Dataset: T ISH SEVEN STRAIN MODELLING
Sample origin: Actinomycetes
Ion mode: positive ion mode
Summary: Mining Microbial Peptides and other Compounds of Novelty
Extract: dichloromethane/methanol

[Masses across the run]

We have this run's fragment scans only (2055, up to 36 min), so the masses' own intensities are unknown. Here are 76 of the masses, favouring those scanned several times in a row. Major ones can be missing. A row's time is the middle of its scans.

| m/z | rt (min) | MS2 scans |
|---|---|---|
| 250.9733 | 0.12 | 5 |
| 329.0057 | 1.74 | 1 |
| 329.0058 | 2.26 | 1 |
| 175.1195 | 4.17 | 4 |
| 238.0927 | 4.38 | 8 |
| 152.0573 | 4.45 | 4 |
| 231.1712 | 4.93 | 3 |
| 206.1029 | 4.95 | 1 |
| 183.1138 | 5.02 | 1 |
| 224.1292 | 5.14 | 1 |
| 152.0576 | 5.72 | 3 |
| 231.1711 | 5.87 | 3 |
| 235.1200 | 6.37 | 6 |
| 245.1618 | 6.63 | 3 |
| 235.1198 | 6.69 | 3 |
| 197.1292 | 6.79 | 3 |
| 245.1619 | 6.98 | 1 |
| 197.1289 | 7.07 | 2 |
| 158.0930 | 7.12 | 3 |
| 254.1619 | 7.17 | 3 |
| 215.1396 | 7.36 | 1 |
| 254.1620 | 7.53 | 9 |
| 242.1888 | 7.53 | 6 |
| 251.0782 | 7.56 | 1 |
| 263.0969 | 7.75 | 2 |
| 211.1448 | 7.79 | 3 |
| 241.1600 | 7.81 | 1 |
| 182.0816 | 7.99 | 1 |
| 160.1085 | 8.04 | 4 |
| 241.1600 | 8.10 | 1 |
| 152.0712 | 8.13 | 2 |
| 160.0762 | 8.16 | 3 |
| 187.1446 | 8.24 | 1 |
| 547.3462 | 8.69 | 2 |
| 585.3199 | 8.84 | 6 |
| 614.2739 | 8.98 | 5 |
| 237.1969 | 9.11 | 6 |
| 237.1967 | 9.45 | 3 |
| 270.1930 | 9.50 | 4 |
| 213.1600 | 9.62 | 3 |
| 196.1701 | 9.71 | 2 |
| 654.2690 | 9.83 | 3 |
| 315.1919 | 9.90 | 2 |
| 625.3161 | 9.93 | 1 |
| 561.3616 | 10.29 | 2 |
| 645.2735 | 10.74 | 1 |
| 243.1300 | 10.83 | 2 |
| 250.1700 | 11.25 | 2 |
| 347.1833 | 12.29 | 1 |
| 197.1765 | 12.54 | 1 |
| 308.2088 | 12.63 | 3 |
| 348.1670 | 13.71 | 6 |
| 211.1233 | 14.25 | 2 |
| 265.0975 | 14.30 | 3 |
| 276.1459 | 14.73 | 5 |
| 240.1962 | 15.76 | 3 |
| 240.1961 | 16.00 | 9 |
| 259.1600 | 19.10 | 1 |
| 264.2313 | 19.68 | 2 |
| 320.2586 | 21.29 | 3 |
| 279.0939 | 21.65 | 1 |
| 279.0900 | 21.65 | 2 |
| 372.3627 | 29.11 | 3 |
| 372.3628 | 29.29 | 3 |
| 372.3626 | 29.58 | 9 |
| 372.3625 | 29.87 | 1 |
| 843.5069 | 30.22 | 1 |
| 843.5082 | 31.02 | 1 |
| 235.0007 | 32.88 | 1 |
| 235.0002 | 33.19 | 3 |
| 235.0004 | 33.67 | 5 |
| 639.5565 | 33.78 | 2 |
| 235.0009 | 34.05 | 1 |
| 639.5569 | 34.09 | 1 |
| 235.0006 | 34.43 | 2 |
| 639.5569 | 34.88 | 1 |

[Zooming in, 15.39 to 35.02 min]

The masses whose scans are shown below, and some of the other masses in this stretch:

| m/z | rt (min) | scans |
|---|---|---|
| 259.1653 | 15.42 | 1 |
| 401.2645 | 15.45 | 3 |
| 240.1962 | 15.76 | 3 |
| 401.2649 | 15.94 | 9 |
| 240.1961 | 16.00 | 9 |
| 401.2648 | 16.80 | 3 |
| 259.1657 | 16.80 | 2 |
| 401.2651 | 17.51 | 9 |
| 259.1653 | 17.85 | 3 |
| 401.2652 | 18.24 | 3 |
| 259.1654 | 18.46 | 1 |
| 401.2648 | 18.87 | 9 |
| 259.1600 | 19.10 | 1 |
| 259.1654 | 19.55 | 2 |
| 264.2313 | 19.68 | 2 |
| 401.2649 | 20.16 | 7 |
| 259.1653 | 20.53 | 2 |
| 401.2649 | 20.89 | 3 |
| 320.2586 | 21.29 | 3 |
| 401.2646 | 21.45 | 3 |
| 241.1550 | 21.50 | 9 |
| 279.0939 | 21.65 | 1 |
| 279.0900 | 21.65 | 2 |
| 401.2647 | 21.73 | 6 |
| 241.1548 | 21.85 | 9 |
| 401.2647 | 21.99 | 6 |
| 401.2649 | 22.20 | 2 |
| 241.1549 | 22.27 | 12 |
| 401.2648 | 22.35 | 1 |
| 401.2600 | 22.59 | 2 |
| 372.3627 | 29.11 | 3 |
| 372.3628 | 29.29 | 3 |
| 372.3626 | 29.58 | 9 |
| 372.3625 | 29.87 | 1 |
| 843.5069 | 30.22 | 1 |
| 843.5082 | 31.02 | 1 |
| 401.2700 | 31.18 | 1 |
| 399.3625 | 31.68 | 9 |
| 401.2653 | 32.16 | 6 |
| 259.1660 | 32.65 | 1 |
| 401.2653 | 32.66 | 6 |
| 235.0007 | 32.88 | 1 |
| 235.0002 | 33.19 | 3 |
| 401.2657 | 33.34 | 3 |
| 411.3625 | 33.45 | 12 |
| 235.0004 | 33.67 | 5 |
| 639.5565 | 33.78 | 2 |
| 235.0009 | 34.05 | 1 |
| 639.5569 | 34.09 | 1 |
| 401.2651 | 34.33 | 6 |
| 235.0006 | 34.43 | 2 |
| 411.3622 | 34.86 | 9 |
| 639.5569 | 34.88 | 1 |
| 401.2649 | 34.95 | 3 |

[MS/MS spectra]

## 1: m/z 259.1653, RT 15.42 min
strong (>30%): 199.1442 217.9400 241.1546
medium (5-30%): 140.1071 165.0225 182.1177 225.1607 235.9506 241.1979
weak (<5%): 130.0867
Ion C12H23N2O4+, likely [M+H]+ of C12H22N2O4; structure open.
Peak formulas, by exact mass:
  130.0867: C6H12NO2+
  199.1442: C10H19N2O2+
  241.1546: C12H21N2O3+

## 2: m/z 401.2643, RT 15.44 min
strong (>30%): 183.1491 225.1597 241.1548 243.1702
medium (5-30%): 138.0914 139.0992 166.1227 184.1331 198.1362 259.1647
Ion C20H37N2O6+, likely [M+H]+ of C20H36N2O6; structure open.
Peak formulas, by exact mass:
  138.0914: C8H12NO+
  166.1227: C10H16NO+
  183.1491: C10H19N2O+
  184.1331: C10H18NO2+
  225.1597: C12H21N2O2+
  241.1548: C12H21N2O3+
  243.1702: C12H23N2O3+
  259.1647: C12H23N2O4+

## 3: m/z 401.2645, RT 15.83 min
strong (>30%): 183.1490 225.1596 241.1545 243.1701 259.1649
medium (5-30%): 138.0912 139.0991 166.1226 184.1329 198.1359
Ion C20H37N2O6+, likely [M+H]+ of C20H36N2O6; structure open.
Peak formulas, by exact mass:
  138.0912: C8H12NO+
  166.1226: C10H16NO+
  183.1490: C10H19N2O+
  184.1329: C10H18NO2+
  225.1596: C12H21N2O2+
  241.1545: C12H21N2O3+
  243.1701: C12H23N2O3+
  259.1649: C12H23N2O4+

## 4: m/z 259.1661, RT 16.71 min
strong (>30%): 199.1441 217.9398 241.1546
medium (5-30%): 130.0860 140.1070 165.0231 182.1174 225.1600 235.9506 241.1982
Ion C12H23N2O4+, likely [M+H]+ of C12H22N2O4; structure open.
Peak formulas, by exact mass:
  130.0860: C6H12NO2+
  199.1441: C10H19N2O2+
  241.1546: C12H21N2O3+

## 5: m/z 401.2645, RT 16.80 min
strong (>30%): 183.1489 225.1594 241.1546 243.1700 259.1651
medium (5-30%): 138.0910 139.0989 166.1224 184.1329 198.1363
Ion C20H37N2O6+, likely [M+H]+ of C20H36N2O6; structure open.
Peak formulas, by exact mass:
  138.0910: C8H12NO+
  166.1224: C10H16NO+
  183.1489: C10H19N2O+
  184.1329: C10H18NO2+
  225.1594: C12H21N2O2+
  241.1546: C12H21N2O3+
  243.1700: C12H23N2O3+
  259.1651: C12H23N2O4+

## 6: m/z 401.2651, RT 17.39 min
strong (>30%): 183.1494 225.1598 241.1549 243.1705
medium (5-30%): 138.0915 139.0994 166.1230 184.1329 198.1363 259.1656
Ion C20H37N2O6+, likely [M+H]+ of C20H36N2O6; structure open.
Peak formulas, by exact mass:
  138.0915: C8H12NO+
  166.1230: C10H16NO+
  183.1494: C10H19N2O+
  184.1329: C10H18NO2+
  225.1598: C12H21N2O2+
  241.1549: C12H21N2O3+
  243.1705: C12H23N2O3+
  259.1656: C12H23N2O4+

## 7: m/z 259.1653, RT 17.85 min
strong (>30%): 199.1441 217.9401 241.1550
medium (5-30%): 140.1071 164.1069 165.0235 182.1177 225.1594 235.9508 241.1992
Ion C12H23N2O4+, likely [M+H]+ of C12H22N2O4; structure open.
Peak formulas, by exact mass:
  164.1069: C10H14NO+
  199.1441: C10H19N2O2+
  241.1550: C12H21N2O3+

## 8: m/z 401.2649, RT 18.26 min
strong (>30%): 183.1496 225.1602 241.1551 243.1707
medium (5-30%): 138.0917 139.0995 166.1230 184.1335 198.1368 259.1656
Ion C20H37N2O6+, likely [M+H]+ of C20H36N2O6; structure open.
Peak formulas, by exact mass:
  138.0917: C8H12NO+
  166.1230: C10H16NO+
  183.1496: C10H19N2O+
  184.1335: C10H18NO2+
  225.1602: C12H21N2O2+
  241.1551: C12H21N2O3+
  243.1707: C12H23N2O3+
  259.1656: C12H23N2O4+

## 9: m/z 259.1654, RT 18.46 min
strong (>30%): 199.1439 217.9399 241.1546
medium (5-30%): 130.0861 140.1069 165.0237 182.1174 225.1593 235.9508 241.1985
Ion C12H23N2O4+, likely [M+H]+ of C12H22N2O4; structure open.
Peak formulas, by exact mass:
  130.0861: C6H12NO2+
  199.1439: C10H19N2O2+
  241.1546: C12H21N2O3+

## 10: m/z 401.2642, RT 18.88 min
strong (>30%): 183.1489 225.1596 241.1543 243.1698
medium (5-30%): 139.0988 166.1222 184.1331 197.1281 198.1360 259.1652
Ion C20H37N2O6+, likely [M+H]+ of C20H36N2O6; structure open.
Peak formulas, by exact mass:
  166.1222: C10H16NO+
  183.1489: C10H19N2O+
  184.1331: C10H18NO2+
  197.1281: C10H17N2O2+
  225.1596: C12H21N2O2+
  241.1543: C12H21N2O3+
  243.1698: C12H23N2O3+
  259.1652: C12H23N2O4+

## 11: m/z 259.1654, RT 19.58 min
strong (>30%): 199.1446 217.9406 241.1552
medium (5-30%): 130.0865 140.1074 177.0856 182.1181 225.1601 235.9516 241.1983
Ion C12H23N2O4+, likely [M+H]+ of C12H22N2O4; structure open.
Peak formulas, by exact mass:
  130.0865: C6H12NO2+
  177.0856: C6H13N2O4+
  199.1446: C10H19N2O2+
  241.1552: C12H21N2O3+

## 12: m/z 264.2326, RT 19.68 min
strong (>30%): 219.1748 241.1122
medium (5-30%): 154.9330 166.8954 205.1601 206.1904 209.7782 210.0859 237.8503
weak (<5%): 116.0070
Losses from the precursor: C2H7N to 219.1748, C3H9N to 205.1601. No confident formula. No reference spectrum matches.

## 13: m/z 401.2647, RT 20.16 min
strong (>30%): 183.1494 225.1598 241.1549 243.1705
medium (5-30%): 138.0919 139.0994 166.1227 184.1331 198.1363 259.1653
Ion C20H37N2O6+, likely [M+H]+ of C20H36N2O6; structure open.
Peak formulas, by exact mass:
  138.0919: C8H12NO+
  166.1227: C10H16NO+
  183.1494: C10H19N2O+
  184.1331: C10H18NO2+
  225.1598: C12H21N2O2+
  241.1549: C12H21N2O3+
  243.1705: C12H23N2O3+
  259.1653: C12H23N2O4+

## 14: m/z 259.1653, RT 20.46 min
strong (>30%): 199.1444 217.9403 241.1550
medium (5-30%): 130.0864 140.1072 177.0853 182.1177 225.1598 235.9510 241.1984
Ion C12H23N2O4+, likely [M+H]+ of C12H22N2O4; structure open.
Peak formulas, by exact mass:
  130.0864: C6H12NO2+
  177.0853: C6H13N2O4+
  199.1444: C10H19N2O2+
  241.1550: C12H21N2O3+

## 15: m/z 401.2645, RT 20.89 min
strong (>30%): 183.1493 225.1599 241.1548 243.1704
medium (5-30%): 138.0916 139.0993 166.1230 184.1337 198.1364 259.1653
Ion C20H37N2O6+, likely [M+H]+ of C20H36N2O6; structure open.
Peak formulas, by exact mass:
  138.0916: C8H12NO+
  166.1230: C10H16NO+
  183.1493: C10H19N2O+
  184.1337: C10H18NO2+
  225.1599: C12H21N2O2+
  241.1548: C12H21N2O3+
  243.1704: C12H23N2O3+
  259.1653: C12H23N2O4+

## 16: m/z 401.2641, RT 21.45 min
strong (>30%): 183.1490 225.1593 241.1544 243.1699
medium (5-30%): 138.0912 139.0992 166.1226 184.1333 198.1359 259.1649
Ion C20H37N2O6+, likely [M+H]+ of C20H36N2O6; structure open. This scan alone may not settle the call.
Peak formulas, by exact mass:
  138.0912: C8H12NO+
  166.1226: C10H16NO+
  183.1490: C10H19N2O+
  184.1333: C10H18NO2+
  225.1593: C12H21N2O2+
  241.1544: C12H21N2O3+
  243.1699: C12H23N2O3+
  259.1649: C12H23N2O4+

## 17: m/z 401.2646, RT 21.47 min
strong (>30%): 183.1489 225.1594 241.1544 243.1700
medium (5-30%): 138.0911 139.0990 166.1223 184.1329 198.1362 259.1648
Ion C20H37N2O6+, likely [M+H]+ of C20H36N2O6; structure open.
Peak formulas, by exact mass:
  138.0911: C8H12NO+
  166.1223: C10H16NO+
  183.1489: C10H19N2O+
  184.1329: C10H18NO2+
  225.1594: C12H21N2O2+
  241.1544: C12H21N2O3+
  243.1700: C12H23N2O3+
  259.1648: C12H23N2O4+

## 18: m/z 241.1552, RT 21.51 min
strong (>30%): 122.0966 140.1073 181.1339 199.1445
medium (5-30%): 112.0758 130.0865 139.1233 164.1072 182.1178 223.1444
Ion C12H21N2O3+, likely [M+H]+ of C12H20N2O3; structure open.
Peak formulas, by exact mass:
  112.0758: C6H10NO+
  122.0966: C8H12N+
  130.0865: C6H12NO2+
  139.1233: C8H15N2+
  164.1072: C10H14NO+
  199.1445: C10H19N2O2+
  223.1444: C12H19N2O2+

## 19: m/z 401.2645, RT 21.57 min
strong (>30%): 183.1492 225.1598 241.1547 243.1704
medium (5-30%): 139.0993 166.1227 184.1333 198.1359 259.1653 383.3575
Ion C20H37N2O6+, likely [M+H]+ of C20H36N2O6; structure open.
Peak formulas, by exact mass:
  166.1227: C10H16NO+
  183.1492: C10H19N2O+
  184.1333: C10H18NO2+
  225.1598: C12H21N2O2+
  241.1547: C12H21N2O3+
  243.1704: C12H23N2O3+
  259.1653: C12H23N2O4+

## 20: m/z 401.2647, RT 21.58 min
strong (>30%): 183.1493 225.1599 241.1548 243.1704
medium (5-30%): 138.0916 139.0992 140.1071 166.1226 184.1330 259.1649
Ion C20H37N2O6+, likely [M+H]+ of C20H36N2O6; structure open.
Peak formulas, by exact mass:
  138.0916: C8H12NO+
  166.1226: C10H16NO+
  183.1493: C10H19N2O+
  184.1330: C10H18NO2+
  225.1599: C12H21N2O2+
  241.1548: C12H21N2O3+
  243.1704: C12H23N2O3+
  259.1649: C12H23N2O4+

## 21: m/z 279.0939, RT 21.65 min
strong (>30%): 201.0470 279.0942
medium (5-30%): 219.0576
Likely Triphenylphosphine oxide, O=P(c1ccccc1)(c1ccccc1)c1ccccc1 (C18H15OP, [M+H]+).
Candidates for C18H15OP [M+H]+, with the chance of each:
  76% Triphenylphosphine oxide, O=P(c1ccccc1)(c1ccccc1)c1ccccc1
  24% something else
Peak formulas, by exact mass:
  201.0470: C12H10OP+ (piece *P(=O)(c1ccccc1)c1ccccc1)
  279.0942: precursor

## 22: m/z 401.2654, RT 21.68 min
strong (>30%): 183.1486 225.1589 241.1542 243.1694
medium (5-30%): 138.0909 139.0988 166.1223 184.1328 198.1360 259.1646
Ion C20H37N2O6+, likely [M+H]+ of C20H36N2O6; structure open.
Peak formulas, by exact mass:
  138.0909: C8H12NO+
  166.1223: C10H16NO+
  183.1486: C10H19N2O+
  184.1328: C10H18NO2+
  225.1589: C12H21N2O2+
  241.1542: C12H21N2O3+
  243.1694: C12H23N2O3+
  259.1646: C12H23N2O4+

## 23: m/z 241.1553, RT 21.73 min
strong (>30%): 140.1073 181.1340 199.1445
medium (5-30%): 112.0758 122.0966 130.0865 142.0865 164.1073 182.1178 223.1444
Ion C12H21N2O3+, likely [M+H]+ of C12H20N2O3; structure open.
Peak formulas, by exact mass:
  112.0758: C6H10NO+
  122.0966: C8H12N+
  130.0865: C6H12NO2+
  142.0865: C7H12NO2+
  164.1073: C10H14NO+
  199.1445: C10H19N2O2+
  223.1444: C12H19N2O2+

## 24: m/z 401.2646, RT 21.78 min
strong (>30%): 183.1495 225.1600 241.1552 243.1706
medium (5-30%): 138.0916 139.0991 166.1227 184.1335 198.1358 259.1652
Ion C20H37N2O6+, likely [M+H]+ of C20H36N2O6; structure open.
Peak formulas, by exact mass:
  138.0916: C8H12NO+
  166.1227: C10H16NO+
  183.1495: C10H19N2O+
  184.1335: C10H18NO2+
  225.1600: C12H21N2O2+
  241.1552: C12H21N2O3+
  243.1706: C12H23N2O3+
  259.1652: C12H23N2O4+

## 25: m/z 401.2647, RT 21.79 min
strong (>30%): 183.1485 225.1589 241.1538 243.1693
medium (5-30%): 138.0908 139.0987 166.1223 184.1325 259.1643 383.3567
Ion C20H37N2O6+, likely [M+H]+ of C20H36N2O6; structure open.
Peak formulas, by exact mass:
  138.0908: C8H12NO+
  166.1223: C10H16NO+
  183.1485: C10H19N2O+
  184.1325: C10H18NO2+
  225.1589: C12H21N2O2+
  241.1538: C12H21N2O3+
  243.1693: C12H23N2O3+
  259.1643: C12H23N2O4+

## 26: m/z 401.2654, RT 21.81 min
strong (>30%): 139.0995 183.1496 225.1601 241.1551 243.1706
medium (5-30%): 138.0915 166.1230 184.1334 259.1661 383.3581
Ion C20H37N2O6+, likely [M+H]+ of C20H36N2O6; structure open.
Peak formulas, by exact mass:
  138.0915: C8H12NO+
  166.1230: C10H16NO+
  183.1496: C10H19N2O+
  184.1334: C10H18NO2+
  225.1601: C12H21N2O2+
  241.1551: C12H21N2O3+
  243.1706: C12H23N2O3+
  259.1661: C12H23N2O4+

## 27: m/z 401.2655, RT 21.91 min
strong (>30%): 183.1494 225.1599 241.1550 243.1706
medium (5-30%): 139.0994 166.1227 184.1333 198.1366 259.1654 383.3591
Ion C20H37N2O6+, likely [M+H]+ of C20H36N2O6; structure open.
Peak formulas, by exact mass:
  166.1227: C10H16NO+
  183.1494: C10H19N2O+
  184.1333: C10H18NO2+
  225.1599: C12H21N2O2+
  241.1550: C12H21N2O3+
  243.1706: C12H23N2O3+
  259.1654: C12H23N2O4+

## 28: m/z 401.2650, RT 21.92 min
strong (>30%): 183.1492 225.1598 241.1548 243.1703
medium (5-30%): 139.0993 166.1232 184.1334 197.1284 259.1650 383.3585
Ion C20H37N2O6+, likely [M+H]+ of C20H36N2O6; structure open.
Peak formulas, by exact mass:
  166.1232: C10H16NO+
  183.1492: C10H19N2O+
  184.1334: C10H18NO2+
  197.1284: C10H17N2O2+
  225.1598: C12H21N2O2+
  241.1548: C12H21N2O3+
  243.1703: C12H23N2O3+
  259.1650: C12H23N2O4+

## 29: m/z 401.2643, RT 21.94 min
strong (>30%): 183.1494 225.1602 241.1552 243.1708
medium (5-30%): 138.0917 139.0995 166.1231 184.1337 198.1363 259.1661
Ion C20H37N2O6+, likely [M+H]+ of C20H36N2O6; structure open.
Peak formulas, by exact mass:
  138.0917: C8H12NO+
  166.1231: C10H16NO+
  183.1494: C10H19N2O+
  184.1337: C10H18NO2+
  225.1602: C12H21N2O2+
  241.1552: C12H21N2O3+
  243.1708: C12H23N2O3+
  259.1661: C12H23N2O4+

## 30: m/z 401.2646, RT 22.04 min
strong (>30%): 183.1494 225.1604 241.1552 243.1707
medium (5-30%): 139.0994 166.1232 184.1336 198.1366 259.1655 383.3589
Ion C20H37N2O6+, likely [M+H]+ of C20H36N2O6; structure open.
Peak formulas, by exact mass:
  166.1232: C10H16NO+
  183.1494: C10H19N2O+
  184.1336: C10H18NO2+
  225.1604: C12H21N2O2+
  241.1552: C12H21N2O3+
  243.1707: C12H23N2O3+
  259.1655: C12H23N2O4+

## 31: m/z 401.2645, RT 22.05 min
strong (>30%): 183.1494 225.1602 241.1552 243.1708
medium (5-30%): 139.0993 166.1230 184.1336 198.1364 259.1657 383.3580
Ion C20H37N2O6+, likely [M+H]+ of C20H36N2O6; structure open.
Peak formulas, by exact mass:
  166.1230: C10H16NO+
  183.1494: C10H19N2O+
  184.1336: C10H18NO2+
  225.1602: C12H21N2O2+
  241.1552: C12H21N2O3+
  243.1708: C12H23N2O3+
  259.1657: C12H23N2O4+

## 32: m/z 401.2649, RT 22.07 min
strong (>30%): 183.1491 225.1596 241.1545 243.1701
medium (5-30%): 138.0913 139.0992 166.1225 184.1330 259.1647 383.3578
Ion C20H37N2O6+, likely [M+H]+ of C20H36N2O6; structure open.
Peak formulas, by exact mass:
  138.0913: C8H12NO+
  166.1225: C10H16NO+
  183.1491: C10H19N2O+
  184.1330: C10H18NO2+
  225.1596: C12H21N2O2+
  241.1545: C12H21N2O3+
  243.1701: C12H23N2O3+
  259.1647: C12H23N2O4+

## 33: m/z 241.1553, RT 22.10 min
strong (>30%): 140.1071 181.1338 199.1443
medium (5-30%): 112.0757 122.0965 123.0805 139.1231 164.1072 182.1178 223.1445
Ion C12H21N2O3+, likely [M+H]+ of C12H20N2O3; structure open.
Peak formulas, by exact mass:
  112.0757: C6H10NO+
  122.0965: C8H12N+
  123.0805: C8H11O+
  139.1231: C8H15N2+
  164.1072: C10H14NO+
  199.1443: C10H19N2O2+
  223.1445: C12H19N2O2+

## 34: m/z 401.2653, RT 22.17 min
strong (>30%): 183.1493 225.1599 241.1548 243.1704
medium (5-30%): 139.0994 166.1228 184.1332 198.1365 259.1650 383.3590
Ion C20H37N2O6+, likely [M+H]+ of C20H36N2O6; structure open.
Peak formulas, by exact mass:
  166.1228: C10H16NO+
  183.1493: C10H19N2O+
  184.1332: C10H18NO2+
  225.1599: C12H21N2O2+
  241.1548: C12H21N2O3+
  243.1704: C12H23N2O3+
  259.1650: C12H23N2O4+

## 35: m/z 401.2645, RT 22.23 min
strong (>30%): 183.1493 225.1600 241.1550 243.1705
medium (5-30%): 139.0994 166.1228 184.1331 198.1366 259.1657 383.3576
Ion C20H37N2O6+, likely [M+H]+ of C20H36N2O6; structure open.
Peak formulas, by exact mass:
  166.1228: C10H16NO+
  183.1493: C10H19N2O+
  184.1331: C10H18NO2+
  225.1600: C12H21N2O2+
  241.1550: C12H21N2O3+
  243.1705: C12H23N2O3+
  259.1657: C12H23N2O4+

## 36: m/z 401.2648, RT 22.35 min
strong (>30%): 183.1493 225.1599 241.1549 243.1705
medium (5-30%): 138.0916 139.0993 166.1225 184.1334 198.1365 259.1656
Ion C20H37N2O6+, likely [M+H]+ of C20H36N2O6; structure open.
Peak formulas, by exact mass:
  138.0916: C8H12NO+
  166.1225: C10H16NO+
  183.1493: C10H19N2O+
  184.1334: C10H18NO2+
  225.1599: C12H21N2O2+
  241.1549: C12H21N2O3+
  243.1705: C12H23N2O3+
  259.1656: C12H23N2O4+

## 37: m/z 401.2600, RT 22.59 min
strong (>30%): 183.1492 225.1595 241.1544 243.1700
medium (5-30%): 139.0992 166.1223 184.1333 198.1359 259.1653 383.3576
No confident formula. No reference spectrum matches.

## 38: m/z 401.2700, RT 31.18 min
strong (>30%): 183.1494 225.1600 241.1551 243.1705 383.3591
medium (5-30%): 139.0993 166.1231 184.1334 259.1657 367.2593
Small ions: 166.1231 C10H16NO+. No confident formula. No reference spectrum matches.

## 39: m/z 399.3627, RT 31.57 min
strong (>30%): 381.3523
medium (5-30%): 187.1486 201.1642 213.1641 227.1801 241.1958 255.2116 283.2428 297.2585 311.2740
Ion formula C28H47O+; adduct and structure open. Class: Steroids and steroid derivatives.
Candidates for C28H46O [M+H]+, with the chance of each:
  14% ergost-7-en-3-one, CC(C)C(C)CCC(C)C1CCC2C3=CCC4CC(=O)CCC4(C)C3CCC21C
  86% something else
Peak formulas, by exact mass:
  187.1486: C14H19+
  201.1642: C15H21+
  213.1641: C16H21+
  227.1801: C17H23+
  241.1958: C18H25+
  255.2116: C19H27+
  283.2428: C21H31+
  297.2585: C22H33+
  311.2740: C23H35+
  381.3523: C28H45+

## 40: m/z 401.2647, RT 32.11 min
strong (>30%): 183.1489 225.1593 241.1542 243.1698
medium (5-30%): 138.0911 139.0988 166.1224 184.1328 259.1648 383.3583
Ion C20H37N2O6+, likely [M+H]+ of C20H36N2O6; structure open.
Peak formulas, by exact mass:
  138.0911: C8H12NO+
  166.1224: C10H16NO+
  183.1489: C10H19N2O+
  184.1328: C10H18NO2+
  225.1593: C12H21N2O2+
  241.1542: C12H21N2O3+
  243.1698: C12H23N2O3+
  259.1648: C12H23N2O4+

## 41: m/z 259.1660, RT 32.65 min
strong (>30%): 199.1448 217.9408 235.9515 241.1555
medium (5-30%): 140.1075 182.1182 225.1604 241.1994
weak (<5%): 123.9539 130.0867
Ion C12H23N2O4+, likely [M+H]+ of C12H22N2O4; structure open. Some main peaks are unassigned, so the spectrum may be mixed.

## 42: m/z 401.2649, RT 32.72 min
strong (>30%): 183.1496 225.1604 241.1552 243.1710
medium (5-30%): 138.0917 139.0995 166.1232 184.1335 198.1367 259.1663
Ion C20H37N2O6+, likely [M+H]+ of C20H36N2O6; structure open.
Peak formulas, by exact mass:
  138.0917: C8H12NO+
  166.1232: C10H16NO+
  183.1496: C10H19N2O+
  184.1335: C10H18NO2+
  225.1604: C12H21N2O2+
  241.1552: C12H21N2O3+
  243.1710: C12H23N2O3+
  259.1663: C12H23N2O4+

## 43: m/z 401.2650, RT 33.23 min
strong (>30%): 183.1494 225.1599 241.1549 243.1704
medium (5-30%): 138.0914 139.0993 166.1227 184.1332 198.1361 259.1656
Ion C20H37N2O6+, likely [M+H]+ of C20H36N2O6; structure open.
Peak formulas, by exact mass:
  138.0914: C8H12NO+
  166.1227: C10H16NO+
  183.1494: C10H19N2O+
  184.1332: C10H18NO2+
  225.1599: C12H21N2O2+
  241.1549: C12H21N2O3+
  243.1704: C12H23N2O3+
  259.1656: C12H23N2O4+

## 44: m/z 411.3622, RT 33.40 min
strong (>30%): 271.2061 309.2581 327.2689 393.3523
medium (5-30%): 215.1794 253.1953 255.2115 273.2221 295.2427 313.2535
Ion formula C29H47O+; adduct and structure open. Class: Steroids and steroid derivatives.
Peak formulas, by exact mass:
  215.1794: C16H23+
  253.1953: C19H25+
  255.2115: C19H27+
  271.2061: C19H27O+
  273.2221: C19H29O+
  295.2427: C22H31+
  309.2581: C23H33+
  313.2535: C22H33O+
  327.2689: C23H35O+
  393.3523: C29H45+

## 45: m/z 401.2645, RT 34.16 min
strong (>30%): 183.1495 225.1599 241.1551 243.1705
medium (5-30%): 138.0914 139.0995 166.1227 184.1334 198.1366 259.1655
Ion C20H37N2O6+, likely [M+H]+ of C20H36N2O6; structure open.
Peak formulas, by exact mass:
  138.0914: C8H12NO+
  166.1227: C10H16NO+
  183.1495: C10H19N2O+
  184.1334: C10H18NO2+
  225.1599: C12H21N2O2+
  241.1551: C12H21N2O3+
  243.1705: C12H23N2O3+
  259.1655: C12H23N2O4+

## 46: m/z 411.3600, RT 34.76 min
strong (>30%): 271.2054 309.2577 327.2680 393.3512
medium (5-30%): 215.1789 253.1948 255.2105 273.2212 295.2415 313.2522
Ion C29H47O+, likely [M+H]+ of C29H46O; structure open. Class: Steroids and steroid derivatives.
Candidates for C29H46O [M+H]+, with the chance of each:
  25% 7-dehydroporiferasterol, CCC(C=CC(C)C1CCC2C3=CC=C4CC(O)CCC4(C)C3CCC21C)C(C)C
  3% CCC(C=CC(C)C1CCC2C3=CCC4CC(=O)CCC4(C)C3CC(C)C21)C(C)C
  72% something else
Peak formulas, by exact mass:
  215.1789: C16H23+
  253.1948: C19H25+
  255.2105: C19H27+
  271.2054: C19H27O+
  273.2212: C19H29O+
  295.2415: C22H31+
  309.2577: C23H33+
  313.2522: C22H33O+
  327.2680: C23H35O+
  393.3512: C29H45+

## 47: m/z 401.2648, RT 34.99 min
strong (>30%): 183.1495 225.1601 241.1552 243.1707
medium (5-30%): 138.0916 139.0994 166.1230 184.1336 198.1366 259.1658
Ion C20H37N2O6+, likely [M+H]+ of C20H36N2O6; structure open.
Peak formulas, by exact mass:
  138.0916: C8H12NO+
  166.1230: C10H16NO+
  183.1495: C10H19N2O+
  184.1336: C10H18NO2+
  225.1601: C12H21N2O2+
  241.1552: C12H21N2O3+
  243.1707: C12H23N2O3+
  259.1658: C12H23N2O4+

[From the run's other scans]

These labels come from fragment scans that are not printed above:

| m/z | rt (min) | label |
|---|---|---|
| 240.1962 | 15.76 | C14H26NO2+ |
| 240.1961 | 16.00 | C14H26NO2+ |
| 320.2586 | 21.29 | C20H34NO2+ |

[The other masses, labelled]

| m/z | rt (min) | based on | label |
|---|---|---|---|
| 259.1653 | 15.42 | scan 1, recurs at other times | probably C12H22N2O4 [M+H]+ (perhaps background, or a peak's tail) |
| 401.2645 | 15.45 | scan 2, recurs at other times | probably C20H36N2O6 [M+H]+ (perhaps background, or a peak's tail) |
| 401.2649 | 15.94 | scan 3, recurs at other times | probably C20H36N2O6 [M+H]+ (perhaps background, or a peak's tail) |
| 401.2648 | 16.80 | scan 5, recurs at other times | probably C20H36N2O6 [M+H]+ (perhaps background, or a peak's tail) |
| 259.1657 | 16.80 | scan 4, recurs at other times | probably C12H22N2O4 [M+H]+ (perhaps background, or a peak's tail) |
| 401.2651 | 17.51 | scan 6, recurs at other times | probably C20H36N2O6 [M+H]+ (perhaps background, or a peak's tail) |
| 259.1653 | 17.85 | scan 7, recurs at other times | probably C12H22N2O4 [M+H]+ (perhaps background, or a peak's tail) |
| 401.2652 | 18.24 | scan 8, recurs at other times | probably C20H36N2O6 [M+H]+ (perhaps background, or a peak's tail) |
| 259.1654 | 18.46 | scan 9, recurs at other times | probably C12H22N2O4 [M+H]+ (perhaps background, or a peak's tail) |
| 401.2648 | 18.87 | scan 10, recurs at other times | probably C20H36N2O6 [M+H]+ (perhaps background, or a peak's tail) |
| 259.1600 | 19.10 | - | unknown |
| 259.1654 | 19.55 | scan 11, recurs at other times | probably C12H22N2O4 [M+H]+ (perhaps background, or a peak's tail) |
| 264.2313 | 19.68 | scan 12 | unknown |
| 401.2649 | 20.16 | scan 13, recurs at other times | probably C20H36N2O6 [M+H]+ (perhaps background, or a peak's tail) |
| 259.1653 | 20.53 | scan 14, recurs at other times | probably C12H22N2O4 [M+H]+ (perhaps background, or a peak's tail) |
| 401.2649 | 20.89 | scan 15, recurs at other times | probably C20H36N2O6 [M+H]+ (perhaps background, or a peak's tail) |
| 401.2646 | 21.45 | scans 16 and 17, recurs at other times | probably C20H36N2O6 [M+H]+ (perhaps background, or a peak's tail) |
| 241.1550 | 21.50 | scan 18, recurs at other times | probably C12H20N2O3 [M+H]+ (perhaps background, or a peak's tail) |
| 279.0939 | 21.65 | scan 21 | likely Triphenylphosphine oxide, C18H15OP [M+H]+, usually a lab contaminant |
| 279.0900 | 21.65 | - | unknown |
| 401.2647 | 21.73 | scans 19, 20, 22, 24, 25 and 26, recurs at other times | probably C20H36N2O6 [M+H]+ (perhaps background, or a peak's tail) |
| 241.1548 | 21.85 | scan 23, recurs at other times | probably C12H20N2O3 [M+H]+ (perhaps background, or a peak's tail) |
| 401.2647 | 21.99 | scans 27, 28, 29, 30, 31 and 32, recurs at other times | probably C20H36N2O6 [M+H]+ (perhaps background, or a peak's tail) |
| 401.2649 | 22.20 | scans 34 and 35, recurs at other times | probably C20H36N2O6 [M+H]+ (perhaps background, or a peak's tail) |
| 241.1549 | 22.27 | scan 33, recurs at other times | probably C12H20N2O3 [M+H]+ (perhaps background, or a peak's tail) |
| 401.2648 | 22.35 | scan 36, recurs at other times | probably C20H36N2O6 [M+H]+ (perhaps background, or a peak's tail) |
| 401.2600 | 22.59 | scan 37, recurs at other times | unknown (perhaps background, or a peak's tail) |
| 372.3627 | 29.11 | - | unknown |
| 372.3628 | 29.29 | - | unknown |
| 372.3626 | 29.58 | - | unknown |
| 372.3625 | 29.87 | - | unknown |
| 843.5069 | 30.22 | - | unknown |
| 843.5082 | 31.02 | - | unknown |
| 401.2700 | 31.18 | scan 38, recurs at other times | unknown (perhaps background, or a peak's tail) |
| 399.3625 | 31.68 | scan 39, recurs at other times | C28H47O+ (perhaps background, or a peak's tail) |
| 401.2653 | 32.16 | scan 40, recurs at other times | probably C20H36N2O6 [M+H]+ (perhaps background, or a peak's tail) |
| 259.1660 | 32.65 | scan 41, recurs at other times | probably C12H22N2O4 [M+H]+ (the spectrum may be mixed) (perhaps background, or a peak's tail) |
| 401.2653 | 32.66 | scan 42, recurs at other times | probably C20H36N2O6 [M+H]+ (perhaps background, or a peak's tail) |
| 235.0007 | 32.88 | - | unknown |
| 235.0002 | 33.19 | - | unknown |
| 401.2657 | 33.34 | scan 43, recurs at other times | probably C20H36N2O6 [M+H]+ (perhaps background, or a peak's tail) |
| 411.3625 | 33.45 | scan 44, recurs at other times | C29H47O+ (perhaps background, or a peak's tail) |
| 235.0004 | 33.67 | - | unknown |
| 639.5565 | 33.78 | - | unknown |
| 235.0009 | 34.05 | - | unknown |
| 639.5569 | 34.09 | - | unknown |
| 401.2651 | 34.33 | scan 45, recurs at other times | probably C20H36N2O6 [M+H]+ (perhaps background, or a peak's tail) |
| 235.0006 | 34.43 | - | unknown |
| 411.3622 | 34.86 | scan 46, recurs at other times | probably C29H46O [M+H]+ (perhaps background, or a peak's tail) |
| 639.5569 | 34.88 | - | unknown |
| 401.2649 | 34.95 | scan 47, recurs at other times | probably C20H36N2O6 [M+H]+ (perhaps background, or a peak's tail) |